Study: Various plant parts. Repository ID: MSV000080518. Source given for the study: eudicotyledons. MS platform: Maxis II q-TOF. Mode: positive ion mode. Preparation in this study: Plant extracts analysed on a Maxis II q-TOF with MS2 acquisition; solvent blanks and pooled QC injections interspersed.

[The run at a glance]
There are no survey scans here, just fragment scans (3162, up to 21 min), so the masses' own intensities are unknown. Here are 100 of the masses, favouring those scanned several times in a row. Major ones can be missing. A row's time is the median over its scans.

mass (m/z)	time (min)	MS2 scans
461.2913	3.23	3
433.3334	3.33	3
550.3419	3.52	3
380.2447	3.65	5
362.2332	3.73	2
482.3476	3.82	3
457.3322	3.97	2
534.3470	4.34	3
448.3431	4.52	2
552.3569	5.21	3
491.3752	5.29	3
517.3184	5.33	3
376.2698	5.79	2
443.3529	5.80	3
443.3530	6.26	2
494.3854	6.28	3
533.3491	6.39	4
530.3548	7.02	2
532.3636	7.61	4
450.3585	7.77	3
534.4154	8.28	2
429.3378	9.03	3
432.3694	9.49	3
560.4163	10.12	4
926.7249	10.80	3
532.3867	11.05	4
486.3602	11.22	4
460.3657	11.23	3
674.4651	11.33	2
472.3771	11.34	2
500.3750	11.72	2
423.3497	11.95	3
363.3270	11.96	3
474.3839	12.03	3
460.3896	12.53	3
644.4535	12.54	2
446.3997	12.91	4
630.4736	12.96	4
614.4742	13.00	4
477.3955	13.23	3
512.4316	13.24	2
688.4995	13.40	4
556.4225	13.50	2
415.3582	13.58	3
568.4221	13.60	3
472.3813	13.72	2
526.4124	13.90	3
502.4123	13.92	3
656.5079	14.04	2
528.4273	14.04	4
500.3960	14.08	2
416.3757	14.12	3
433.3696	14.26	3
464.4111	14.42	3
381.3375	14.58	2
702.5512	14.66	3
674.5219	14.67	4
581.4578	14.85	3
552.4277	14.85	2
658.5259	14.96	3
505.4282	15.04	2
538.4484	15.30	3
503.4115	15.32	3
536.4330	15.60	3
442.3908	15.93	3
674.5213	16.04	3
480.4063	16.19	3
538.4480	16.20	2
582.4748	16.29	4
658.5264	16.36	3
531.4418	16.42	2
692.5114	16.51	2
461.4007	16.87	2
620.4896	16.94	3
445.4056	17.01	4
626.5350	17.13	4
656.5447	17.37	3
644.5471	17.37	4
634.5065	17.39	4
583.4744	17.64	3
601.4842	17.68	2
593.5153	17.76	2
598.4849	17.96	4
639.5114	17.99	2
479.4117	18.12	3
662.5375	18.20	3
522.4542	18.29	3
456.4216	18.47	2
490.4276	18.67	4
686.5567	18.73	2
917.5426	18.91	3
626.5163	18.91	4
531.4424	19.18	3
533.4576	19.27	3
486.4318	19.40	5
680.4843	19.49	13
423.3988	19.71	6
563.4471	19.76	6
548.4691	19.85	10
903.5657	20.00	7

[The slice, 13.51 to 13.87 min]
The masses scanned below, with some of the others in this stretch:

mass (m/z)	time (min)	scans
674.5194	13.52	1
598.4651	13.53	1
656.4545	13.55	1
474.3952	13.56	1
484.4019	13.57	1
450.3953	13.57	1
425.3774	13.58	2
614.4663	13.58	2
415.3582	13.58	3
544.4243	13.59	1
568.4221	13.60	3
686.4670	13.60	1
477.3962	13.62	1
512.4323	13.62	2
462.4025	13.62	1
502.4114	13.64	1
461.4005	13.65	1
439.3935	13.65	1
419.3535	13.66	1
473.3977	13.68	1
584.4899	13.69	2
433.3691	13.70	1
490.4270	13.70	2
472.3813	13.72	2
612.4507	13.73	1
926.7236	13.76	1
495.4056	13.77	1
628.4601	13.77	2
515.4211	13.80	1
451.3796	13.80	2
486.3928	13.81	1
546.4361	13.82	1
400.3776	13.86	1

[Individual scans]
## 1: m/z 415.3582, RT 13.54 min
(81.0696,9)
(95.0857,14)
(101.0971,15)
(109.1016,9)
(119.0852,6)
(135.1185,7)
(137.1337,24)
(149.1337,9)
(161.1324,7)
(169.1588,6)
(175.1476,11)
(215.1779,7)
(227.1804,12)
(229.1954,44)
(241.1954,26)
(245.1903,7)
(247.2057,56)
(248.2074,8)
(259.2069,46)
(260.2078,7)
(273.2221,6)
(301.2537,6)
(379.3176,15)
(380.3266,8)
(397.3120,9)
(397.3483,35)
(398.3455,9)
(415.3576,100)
The ion is C28H47O2+. Confidence 1.00.
Fragment ions: m/z 81.0696 C6H9+ | m/z 95.0857 C7H11+ | m/z 101.0971 C6H13O+ | m/z 109.1016 C8H13+ | m/z 119.0852 C9H11+ | m/z 137.1337 C10H17+ | m/z 169.1588 C11H21O+ | m/z 227.1804 C17H23+ | m/z 229.1954 C17H25+ | m/z 241.1954 C18H25+ | m/z 245.1903 C17H25O+ | m/z 247.2057 C17H27O+ | m/z 259.2069 C18H27O+ | m/z 273.2221 C19H29O+ | m/z 301.2537 C21H33O+ | m/z 397.3483 C28H45O+ (loss of H2O) | m/z 415.3576 C28H47O2+ (precursor)

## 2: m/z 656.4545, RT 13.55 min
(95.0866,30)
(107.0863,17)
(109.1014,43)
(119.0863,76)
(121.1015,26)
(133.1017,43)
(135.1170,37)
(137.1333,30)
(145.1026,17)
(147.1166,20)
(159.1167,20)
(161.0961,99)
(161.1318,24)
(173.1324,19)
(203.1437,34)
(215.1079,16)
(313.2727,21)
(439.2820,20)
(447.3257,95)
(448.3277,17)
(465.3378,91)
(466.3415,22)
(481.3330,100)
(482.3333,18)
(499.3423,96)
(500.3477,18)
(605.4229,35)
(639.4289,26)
Ion formula probably C39H62NO7+. Confidence 0.59.
Fragment ions: m/z 95.0866 C7H11+ | m/z 107.0863 C8H11+ | m/z 109.1014 C8H13+ | m/z 119.0863 C9H11+ | m/z 137.1333 C10H17+ | m/z 145.1026 C11H13+ | m/z 161.0961 C11H13O+ | m/z 173.1324 C13H17+ | m/z 203.1437 C14H19O+ | m/z 215.1079 C14H15O2+ | m/z 447.3257 C31H43O2+ | m/z 465.3378 C31H45O3+ | m/z 481.3330 C31H45O4+ | m/z 499.3423 C31H47O5+ | m/z 639.4289 C39H59O7+ (loss of NH3)

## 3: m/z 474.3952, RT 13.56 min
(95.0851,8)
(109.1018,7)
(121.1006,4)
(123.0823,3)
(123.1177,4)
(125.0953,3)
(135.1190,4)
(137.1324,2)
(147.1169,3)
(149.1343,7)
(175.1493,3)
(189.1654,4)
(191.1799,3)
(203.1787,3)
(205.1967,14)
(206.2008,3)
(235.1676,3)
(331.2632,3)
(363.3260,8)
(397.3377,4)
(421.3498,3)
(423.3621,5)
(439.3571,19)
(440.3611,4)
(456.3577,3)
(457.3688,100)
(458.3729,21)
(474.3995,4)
The ion is C30H52NO3+. Confidence 1.00.
Fragment ions: m/z 95.0851 C7H11+ | m/z 109.1018 C8H13+ | m/z 189.1654 C14H21+ | m/z 205.1967 C15H25+ | m/z 363.3260 C24H43O2+ | m/z 439.3571 C30H47O2+ (loss of H2O + NH3) | m/z 457.3688 C30H49O3+ (loss of NH3) | m/z 474.3995 C30H52NO3+ (precursor)

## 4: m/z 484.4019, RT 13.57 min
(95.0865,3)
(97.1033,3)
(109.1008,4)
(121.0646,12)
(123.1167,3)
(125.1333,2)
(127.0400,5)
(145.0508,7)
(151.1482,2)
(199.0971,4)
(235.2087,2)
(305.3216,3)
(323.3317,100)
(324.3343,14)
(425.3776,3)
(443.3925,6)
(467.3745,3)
Ion formula probably C28H54NO5+. Another ion of the same compound would help confirm this. Confidence 0.68.
Fragment ions: m/z 109.1008 C8H13+ | m/z 121.0646 C8H9O+ | m/z 127.0400 C6H7O3+ | m/z 145.0508 C6H9O4+ | m/z 323.3317 C22H43O+

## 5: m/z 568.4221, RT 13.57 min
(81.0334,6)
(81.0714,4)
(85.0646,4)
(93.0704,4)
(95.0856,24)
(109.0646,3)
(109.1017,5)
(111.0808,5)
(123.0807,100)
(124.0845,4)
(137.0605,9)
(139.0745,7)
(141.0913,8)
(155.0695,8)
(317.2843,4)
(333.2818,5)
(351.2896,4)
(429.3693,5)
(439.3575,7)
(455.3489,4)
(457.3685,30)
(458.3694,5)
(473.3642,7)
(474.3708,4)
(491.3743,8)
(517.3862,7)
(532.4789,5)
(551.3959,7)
Likely formula C32H54O7 ([M+NH4]+, ion C32H58NO7+). Confidence 0.94.
Fragment ions: m/z 81.0334 C5H5O+ | m/z 85.0646 C5H9O+ | m/z 95.0856 C7H11+ | m/z 109.1017 C8H13+ | m/z 111.0808 C7H11O+ | m/z 123.0807 C8H11O+ | m/z 137.0605 C8H9O2+ | m/z 141.0913 C8H13O2+ | m/z 333.2818 C22H37O2+ | m/z 439.3575 C30H47O2+ | m/z 457.3685 C30H49O3+ | m/z 473.3642 C30H49O4+ | m/z 491.3743 C30H51O5+ (loss of C2H7NO2) | m/z 551.3959 C32H55O7+ (loss of NH3)

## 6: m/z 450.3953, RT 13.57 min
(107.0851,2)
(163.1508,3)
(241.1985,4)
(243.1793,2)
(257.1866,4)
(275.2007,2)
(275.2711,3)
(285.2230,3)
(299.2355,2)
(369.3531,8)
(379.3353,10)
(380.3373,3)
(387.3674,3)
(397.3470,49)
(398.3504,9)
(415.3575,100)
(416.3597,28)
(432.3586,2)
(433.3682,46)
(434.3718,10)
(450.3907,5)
Likely formula C28H48O3 ([M+NH4]+, ion C28H52NO3+). Confidence 0.96.
Fragment ions: m/z 369.3531 C27H45+ | m/z 379.3353 C28H43+ | m/z 397.3470 C28H45O+ (loss of 2 H2O + NH3) | m/z 415.3575 C28H47O2+ (loss of H2O + NH3) | m/z 433.3682 C28H49O3+ (loss of NH3) | m/z 450.3907 C28H52NO3+ (precursor)

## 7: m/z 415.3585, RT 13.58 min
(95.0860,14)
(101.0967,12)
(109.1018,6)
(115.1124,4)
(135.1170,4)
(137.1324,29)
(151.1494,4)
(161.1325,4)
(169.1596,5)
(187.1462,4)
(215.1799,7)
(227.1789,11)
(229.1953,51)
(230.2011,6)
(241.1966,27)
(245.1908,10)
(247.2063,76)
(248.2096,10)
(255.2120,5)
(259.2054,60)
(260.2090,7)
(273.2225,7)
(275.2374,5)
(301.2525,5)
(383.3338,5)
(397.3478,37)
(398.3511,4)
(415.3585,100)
The ion is C28H47O2+. Confidence 1.00.
Fragment ions: m/z 95.0860 C7H11+ | m/z 101.0967 C6H13O+ | m/z 109.1018 C8H13+ | m/z 115.1124 C7H15O+ | m/z 137.1324 C10H17+ | m/z 151.1494 C11H19+ | m/z 169.1596 C11H21O+ | m/z 215.1799 C16H23+ | m/z 227.1789 C17H23+ | m/z 229.1953 C17H25+ | m/z 241.1966 C18H25+ | m/z 245.1908 C17H25O+ | m/z 247.2063 C17H27O+ | m/z 255.2120 C19H27+ | m/z 259.2054 C18H27O+ | m/z 273.2225 C19H29O+ | m/z 275.2374 C19H31O+ | m/z 301.2525 C21H33O+ | m/z 383.3338 C27H43O+ (loss of CH4O) | m/z 397.3478 C28H45O+ (loss of H2O) | m/z 415.3585 C28H47O2+ (precursor)

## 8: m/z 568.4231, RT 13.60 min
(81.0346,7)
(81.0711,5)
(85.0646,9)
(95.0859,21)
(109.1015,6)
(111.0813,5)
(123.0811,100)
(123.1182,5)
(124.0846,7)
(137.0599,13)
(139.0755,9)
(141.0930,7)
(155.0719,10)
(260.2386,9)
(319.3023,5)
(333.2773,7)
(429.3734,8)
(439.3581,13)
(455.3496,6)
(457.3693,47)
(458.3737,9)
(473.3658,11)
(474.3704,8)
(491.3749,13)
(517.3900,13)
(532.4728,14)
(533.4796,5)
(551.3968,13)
Likely formula C32H54O7 ([M+NH4]+, ion C32H58NO7+). Confidence 0.93.
Fragment ions: m/z 81.0346 C5H5O+ | m/z 81.0711 C6H9+ | m/z 85.0646 C5H9O+ | m/z 95.0859 C7H11+ | m/z 109.1015 C8H13+ | m/z 111.0813 C7H11O+ | m/z 123.0811 C8H11O+ | m/z 137.0599 C8H9O2+ | m/z 139.0755 C8H11O2+ | m/z 155.0719 C8H11O3+ | m/z 260.2386 C18H30N+ | m/z 319.3023 C22H39O+ | m/z 429.3734 C29H49O2+ | m/z 439.3581 C30H47O2+ | m/z 457.3693 C30H49O3+ | m/z 473.3658 C30H49O4+ | m/z 491.3749 C30H51O5+ (loss of C2H7NO2) | m/z 551.3968 C32H55O7+ (loss of NH3)

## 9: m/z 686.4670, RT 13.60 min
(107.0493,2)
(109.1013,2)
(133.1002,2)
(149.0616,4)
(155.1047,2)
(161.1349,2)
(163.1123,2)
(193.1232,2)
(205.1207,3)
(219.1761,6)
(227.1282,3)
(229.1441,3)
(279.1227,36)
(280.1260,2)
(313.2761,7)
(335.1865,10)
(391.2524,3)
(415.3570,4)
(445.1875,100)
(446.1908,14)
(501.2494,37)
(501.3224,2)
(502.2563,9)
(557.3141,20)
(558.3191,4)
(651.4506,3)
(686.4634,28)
Likely formula C40H60O8 ([M+NH4]+, ion C40H64NO8+). Confidence 0.73.
Structure candidates for C40H60O8 [M+NH4]+, most likely first: CC(C)(C)c1cc(CCC(=O)OCC2(COC(=O)CCc3cc(C(C)(C)C)c(O)c(C(C)(C)C)c3)COCOC2)cc(C(C)(C)C)c1O (in silico) (17%) | none of these (83%)
Fragment ions: m/z 219.1761 C15H23O+ | m/z 279.1227 C15H19O5+ | m/z 313.2761 C19H37O3+ | m/z 335.1865 C19H27O5+ | m/z 445.1875 C24H29O8+ | m/z 501.2494 C28H37O8+ | m/z 557.3141 C32H45O8+ | m/z 686.4634 C40H64NO8+ (precursor)

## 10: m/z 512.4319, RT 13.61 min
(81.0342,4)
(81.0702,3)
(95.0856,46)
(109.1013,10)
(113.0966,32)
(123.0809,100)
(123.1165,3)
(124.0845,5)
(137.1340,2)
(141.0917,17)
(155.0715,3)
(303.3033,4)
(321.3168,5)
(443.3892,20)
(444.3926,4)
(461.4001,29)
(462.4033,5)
Ranked ion formulas (unconfirmed): C30H58NO5+ 0.78. Under C30H58NO5+: fragment formulas: 321.3168 C22H41O+, 141.0917 C8H13O2+, 123.0809 C8H11O+, 113.0966 C7H13O+, 109.1013 C8H13+, 95.0856 C7H11+. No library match.

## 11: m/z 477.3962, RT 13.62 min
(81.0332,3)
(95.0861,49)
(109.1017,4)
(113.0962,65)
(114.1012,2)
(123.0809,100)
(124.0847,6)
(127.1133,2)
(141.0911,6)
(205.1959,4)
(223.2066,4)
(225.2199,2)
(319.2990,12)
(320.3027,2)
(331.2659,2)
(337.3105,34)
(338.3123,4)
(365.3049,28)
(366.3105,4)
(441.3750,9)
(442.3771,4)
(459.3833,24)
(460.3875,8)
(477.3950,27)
The ion is C30H53O4+. Confidence 0.99.
Fragment ions: m/z 95.0861 C7H11+ | m/z 109.1017 C8H13+ | m/z 113.0962 C7H13O+ | m/z 123.0809 C8H11O+ | m/z 141.0911 C8H13O2+ | m/z 319.2990 C22H39O+ | m/z 337.3105 C22H41O2+ | m/z 365.3049 C23H41O3+ | m/z 441.3750 C30H49O2+ (loss of 2 H2O) | m/z 459.3833 C30H51O3+ (loss of H2O) | m/z 477.3950 C30H53O4+ (precursor)

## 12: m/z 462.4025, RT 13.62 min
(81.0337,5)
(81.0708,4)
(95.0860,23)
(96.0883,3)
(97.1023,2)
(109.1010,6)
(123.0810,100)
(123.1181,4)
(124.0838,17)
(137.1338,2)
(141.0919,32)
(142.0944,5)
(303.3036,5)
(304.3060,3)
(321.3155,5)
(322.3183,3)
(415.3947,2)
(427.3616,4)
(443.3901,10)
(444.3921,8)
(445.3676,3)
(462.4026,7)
Ion formula probably C30H53O3+. What was isolated is the M+1 isotope of that ion. Confidence 0.84.

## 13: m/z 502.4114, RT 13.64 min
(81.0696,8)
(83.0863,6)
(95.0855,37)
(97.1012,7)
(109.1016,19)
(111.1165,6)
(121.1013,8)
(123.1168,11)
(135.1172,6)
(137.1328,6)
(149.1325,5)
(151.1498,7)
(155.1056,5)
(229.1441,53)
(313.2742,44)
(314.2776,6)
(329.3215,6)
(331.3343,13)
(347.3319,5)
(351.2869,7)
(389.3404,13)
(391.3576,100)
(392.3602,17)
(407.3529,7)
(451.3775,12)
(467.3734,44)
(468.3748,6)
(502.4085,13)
Ion formula probably C28H56NO6+. Confidence 0.81.
Fragment ions: m/z 81.0696 C6H9+ | m/z 83.0863 C6H11+ | m/z 95.0855 C7H11+ | m/z 97.1012 C7H13+ | m/z 109.1016 C8H13+ | m/z 111.1165 C8H15+ | m/z 137.1328 C10H17+ | m/z 151.1498 C11H19+ | m/z 229.1441 C12H21O4+ | m/z 313.2742 C19H37O3+ | m/z 389.3404 C26H45O2+ | m/z 391.3576 C26H47O2+ | m/z 407.3529 C26H47O3+ | m/z 467.3734 C28H51O5+ (loss of H2O + NH3) | m/z 502.4085 C28H56NO6+ (precursor)

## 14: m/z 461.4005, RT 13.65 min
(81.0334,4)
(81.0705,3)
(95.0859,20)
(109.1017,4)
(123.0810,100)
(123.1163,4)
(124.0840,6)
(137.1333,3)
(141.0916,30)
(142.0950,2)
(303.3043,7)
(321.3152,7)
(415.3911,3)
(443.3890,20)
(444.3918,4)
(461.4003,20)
The ion is C30H53O3+. Confidence 0.93.
Fragment ions: m/z 95.0859 C7H11+ | m/z 123.0810 C8H11O+ | m/z 141.0916 C8H13O2+ | m/z 303.3043 C22H39+ | m/z 321.3152 C22H41O+ | m/z 443.3890 C30H51O2+ (loss of H2O) | m/z 461.4003 C30H53O3+ (precursor)

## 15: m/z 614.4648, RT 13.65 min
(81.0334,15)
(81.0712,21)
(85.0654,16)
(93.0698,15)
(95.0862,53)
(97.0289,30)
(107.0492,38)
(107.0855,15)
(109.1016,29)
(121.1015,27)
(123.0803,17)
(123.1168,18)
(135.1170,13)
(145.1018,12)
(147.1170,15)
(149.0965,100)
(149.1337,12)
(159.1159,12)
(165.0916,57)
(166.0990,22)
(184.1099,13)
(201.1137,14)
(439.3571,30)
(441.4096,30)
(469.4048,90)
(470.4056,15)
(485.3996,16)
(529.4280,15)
Ranked ion formulas (unconfirmed): C34H64NO8+ 0.64. Under C34H64NO8+: assigned ions: 485.3996 C32H53O3+, 469.4048 C32H53O2+, 441.4096 C31H53O+, 201.1137 C10H17O4+, 165.0916 C10H13O2+, 149.0965 C10H13O+, 145.1018 C11H13+, 123.0803 C8H11O+, 109.1016 C8H13+, 107.0855 C8H11+, 107.0492 C7H7O+, 97.0289 C5H5O2+, 95.0862 C7H11+, 93.0698 C7H9+, 85.0654 C5H9O+, 81.0712 C6H9+, 81.0334 C5H5O+. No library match.

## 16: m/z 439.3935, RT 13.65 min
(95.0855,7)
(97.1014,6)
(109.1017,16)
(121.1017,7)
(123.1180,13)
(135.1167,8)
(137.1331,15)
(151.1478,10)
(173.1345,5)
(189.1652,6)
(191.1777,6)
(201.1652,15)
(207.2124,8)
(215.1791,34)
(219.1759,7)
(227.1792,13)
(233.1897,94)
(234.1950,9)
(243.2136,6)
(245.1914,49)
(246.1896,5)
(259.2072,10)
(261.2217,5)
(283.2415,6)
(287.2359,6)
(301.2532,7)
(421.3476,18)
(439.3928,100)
Ion formula probably C31H51O+. Confidence 0.88.
Structure candidates for C31H50O [M+H]+, most likely first: C=C(C)C1CCC2(C=O)CCC3(C)C(CCC4C5(C)CCC(C)C(C)(C)C5CCC43C)C12 (9%) | CC1CCC2(C)C(CCC3(C)C2C(=O)C=C2C4CC(C)(C)CCC4(C)CCC23C)C1(C)C (5%) | C=C(C)C1CCC2(CC)CCC3(C)C(CCC4C5(C)CCC(=O)C(C)(C)C5CCC43C)C12 (4%) | none of these (82%)
Fragment ions: m/z 95.0855 C7H11+ | m/z 97.1014 C7H13+ | m/z 109.1017 C8H13+ | m/z 137.1331 C10H17+ | m/z 151.1478 C11H19+ | m/z 189.1652 C14H21+ | m/z 201.1652 C15H21+ | m/z 207.2124 C15H27+ | m/z 215.1791 C16H23+ | m/z 219.1759 C15H23O+ | m/z 227.1792 C17H23+ | m/z 233.1897 C16H25O+ | m/z 245.1914 C17H25O+ | m/z 259.2072 C18H27O+ | m/z 261.2217 C18H29O+ | m/z 283.2415 C21H31+ | m/z 301.2532 C21H33O+ | m/z 439.3928 C31H51O+ (precursor)

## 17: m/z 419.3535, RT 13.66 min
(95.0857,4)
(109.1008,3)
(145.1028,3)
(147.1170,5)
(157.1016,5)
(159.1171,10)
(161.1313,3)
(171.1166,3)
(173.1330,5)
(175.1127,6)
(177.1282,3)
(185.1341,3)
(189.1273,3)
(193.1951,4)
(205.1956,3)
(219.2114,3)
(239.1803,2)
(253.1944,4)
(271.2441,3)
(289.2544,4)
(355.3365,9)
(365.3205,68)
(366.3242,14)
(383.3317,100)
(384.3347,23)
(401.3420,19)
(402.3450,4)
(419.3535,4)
Likely formula C27H46O3 ([M+H]+, ion C27H47O3+). Confidence 0.97.
Fragment ions: m/z 95.0857 C7H11+ | m/z 157.1016 C12H13+ | m/z 173.1330 C13H17+ | m/z 175.1127 C12H15O+ | m/z 289.2544 C20H33O+ | m/z 355.3365 C26H43+ (loss of CH2O2 + H2O) | m/z 365.3205 C27H41+ (loss of 3 H2O) | m/z 383.3317 C27H43O+ (loss of 2 H2O) | m/z 401.3420 C27H45O2+ (loss of H2O) | m/z 419.3535 C27H47O3+ (precursor)

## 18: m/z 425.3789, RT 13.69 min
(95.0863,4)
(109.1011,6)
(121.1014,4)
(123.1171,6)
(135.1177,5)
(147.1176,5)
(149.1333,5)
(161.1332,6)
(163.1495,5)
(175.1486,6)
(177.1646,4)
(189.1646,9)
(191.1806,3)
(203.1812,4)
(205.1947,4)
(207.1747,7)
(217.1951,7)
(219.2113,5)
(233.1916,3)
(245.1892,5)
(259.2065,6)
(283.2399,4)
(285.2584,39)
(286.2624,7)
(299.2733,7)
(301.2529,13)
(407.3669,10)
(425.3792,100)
The ion is C30H49O+. Confidence 1.00.
Fragment ions: m/z 95.0863 C7H11+ | m/z 109.1011 C8H13+ | m/z 177.1646 C13H21+ | m/z 189.1646 C14H21+ | m/z 191.1806 C14H23+ | m/z 203.1812 C15H23+ | m/z 205.1947 C15H25+ | m/z 207.1747 C14H23O+ | m/z 217.1951 C16H25+ | m/z 219.2113 C16H27+ | m/z 233.1916 C16H25O+ | m/z 259.2065 C18H27O+ | m/z 285.2584 C21H33+ | m/z 299.2733 C22H35+ | m/z 301.2529 C21H33O+ | m/z 407.3669 C30H47+ (loss of H2O) | m/z 425.3792 C30H49O+ (precursor)

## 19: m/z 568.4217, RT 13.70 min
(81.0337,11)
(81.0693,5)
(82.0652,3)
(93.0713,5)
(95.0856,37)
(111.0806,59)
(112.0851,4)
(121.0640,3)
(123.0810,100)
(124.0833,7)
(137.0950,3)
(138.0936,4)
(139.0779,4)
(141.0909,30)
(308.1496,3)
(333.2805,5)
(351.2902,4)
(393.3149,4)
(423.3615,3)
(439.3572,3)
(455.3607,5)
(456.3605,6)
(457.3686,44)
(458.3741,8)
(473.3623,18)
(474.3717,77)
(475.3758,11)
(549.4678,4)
Ion formula probably C32H58NO7+. Confidence 0.80.
Fragment ions: m/z 81.0337 C5H5O+ | m/z 81.0693 C6H9+ | m/z 93.0713 C7H9+ | m/z 95.0856 C7H11+ | m/z 111.0806 C7H11O+ | m/z 123.0810 C8H11O+ | m/z 141.0909 C8H13O2+ | m/z 333.2805 C22H37O2+ | m/z 457.3686 C30H49O3+ | m/z 473.3623 C30H49O4+ | m/z 474.3717 C30H50O4+•

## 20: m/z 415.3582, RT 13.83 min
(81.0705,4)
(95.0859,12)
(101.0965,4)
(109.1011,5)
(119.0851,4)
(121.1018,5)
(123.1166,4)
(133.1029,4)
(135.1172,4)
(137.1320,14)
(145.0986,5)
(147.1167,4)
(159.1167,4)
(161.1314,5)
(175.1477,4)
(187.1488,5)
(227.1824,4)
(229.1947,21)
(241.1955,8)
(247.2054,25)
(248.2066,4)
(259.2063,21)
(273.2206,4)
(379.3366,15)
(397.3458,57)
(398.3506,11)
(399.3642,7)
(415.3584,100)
The ion is C28H47O2+. Confidence 1.00.
Fragment ions: m/z 81.0705 C6H9+ | m/z 95.0859 C7H11+ | m/z 101.0965 C6H13O+ | m/z 109.1011 C8H13+ | m/z 119.0851 C9H11+ | m/z 137.1320 C10H17+ | m/z 187.1488 C14H19+ | m/z 229.1947 C17H25+ | m/z 241.1955 C18H25+ | m/z 247.2054 C17H27O+ | m/z 259.2063 C18H27O+ | m/z 273.2206 C19H29O+ | m/z 379.3366 C28H43+ (loss of 2 H2O) | m/z 397.3458 C28H45O+ (loss of H2O) | m/z 415.3584 C28H47O2+ (precursor)

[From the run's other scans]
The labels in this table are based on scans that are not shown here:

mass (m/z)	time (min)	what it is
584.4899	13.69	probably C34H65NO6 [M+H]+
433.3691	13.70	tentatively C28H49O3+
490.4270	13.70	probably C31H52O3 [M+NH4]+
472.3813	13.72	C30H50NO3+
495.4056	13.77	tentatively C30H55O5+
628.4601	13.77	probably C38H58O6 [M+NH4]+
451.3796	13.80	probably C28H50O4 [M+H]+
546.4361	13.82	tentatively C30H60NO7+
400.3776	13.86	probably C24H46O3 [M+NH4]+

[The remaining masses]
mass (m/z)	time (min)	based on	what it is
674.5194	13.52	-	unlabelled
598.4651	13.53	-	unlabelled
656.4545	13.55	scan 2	tentatively C39H62NO7+
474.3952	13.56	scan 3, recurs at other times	C30H52NO3+ (perhaps background, or a peak's tail)
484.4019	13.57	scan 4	tentatively C28H54NO5+
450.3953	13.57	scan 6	probably C28H48O3 [M+NH4]+
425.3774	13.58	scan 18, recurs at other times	C30H49O+ (perhaps background, or a peak's tail)
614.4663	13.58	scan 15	unlabelled
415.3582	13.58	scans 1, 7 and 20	C28H47O2+
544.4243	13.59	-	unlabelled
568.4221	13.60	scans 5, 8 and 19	probably C32H54O7 [M+NH4]+
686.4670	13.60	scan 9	probably C40H60O8 [M+NH4]+
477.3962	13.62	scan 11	C30H53O4+
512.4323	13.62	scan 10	unlabelled
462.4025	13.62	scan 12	perhaps an isotope peak of C30H53O3+
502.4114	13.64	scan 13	tentatively C28H56NO6+
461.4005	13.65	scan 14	C30H53O3+
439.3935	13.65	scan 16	tentatively C31H51O+
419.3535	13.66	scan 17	probably C27H46O3 [M+H]+
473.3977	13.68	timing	probably [M+H]+ of the molecule that gives 490.4270 (C31H52O3)
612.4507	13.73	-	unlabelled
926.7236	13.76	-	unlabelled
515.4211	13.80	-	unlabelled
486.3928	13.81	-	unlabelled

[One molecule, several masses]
- At 13.70 min, 2 masses probably come from one molecule, C31H52O3: 490.4270 [M+NH4]+ and 473.3977 [M+H]+.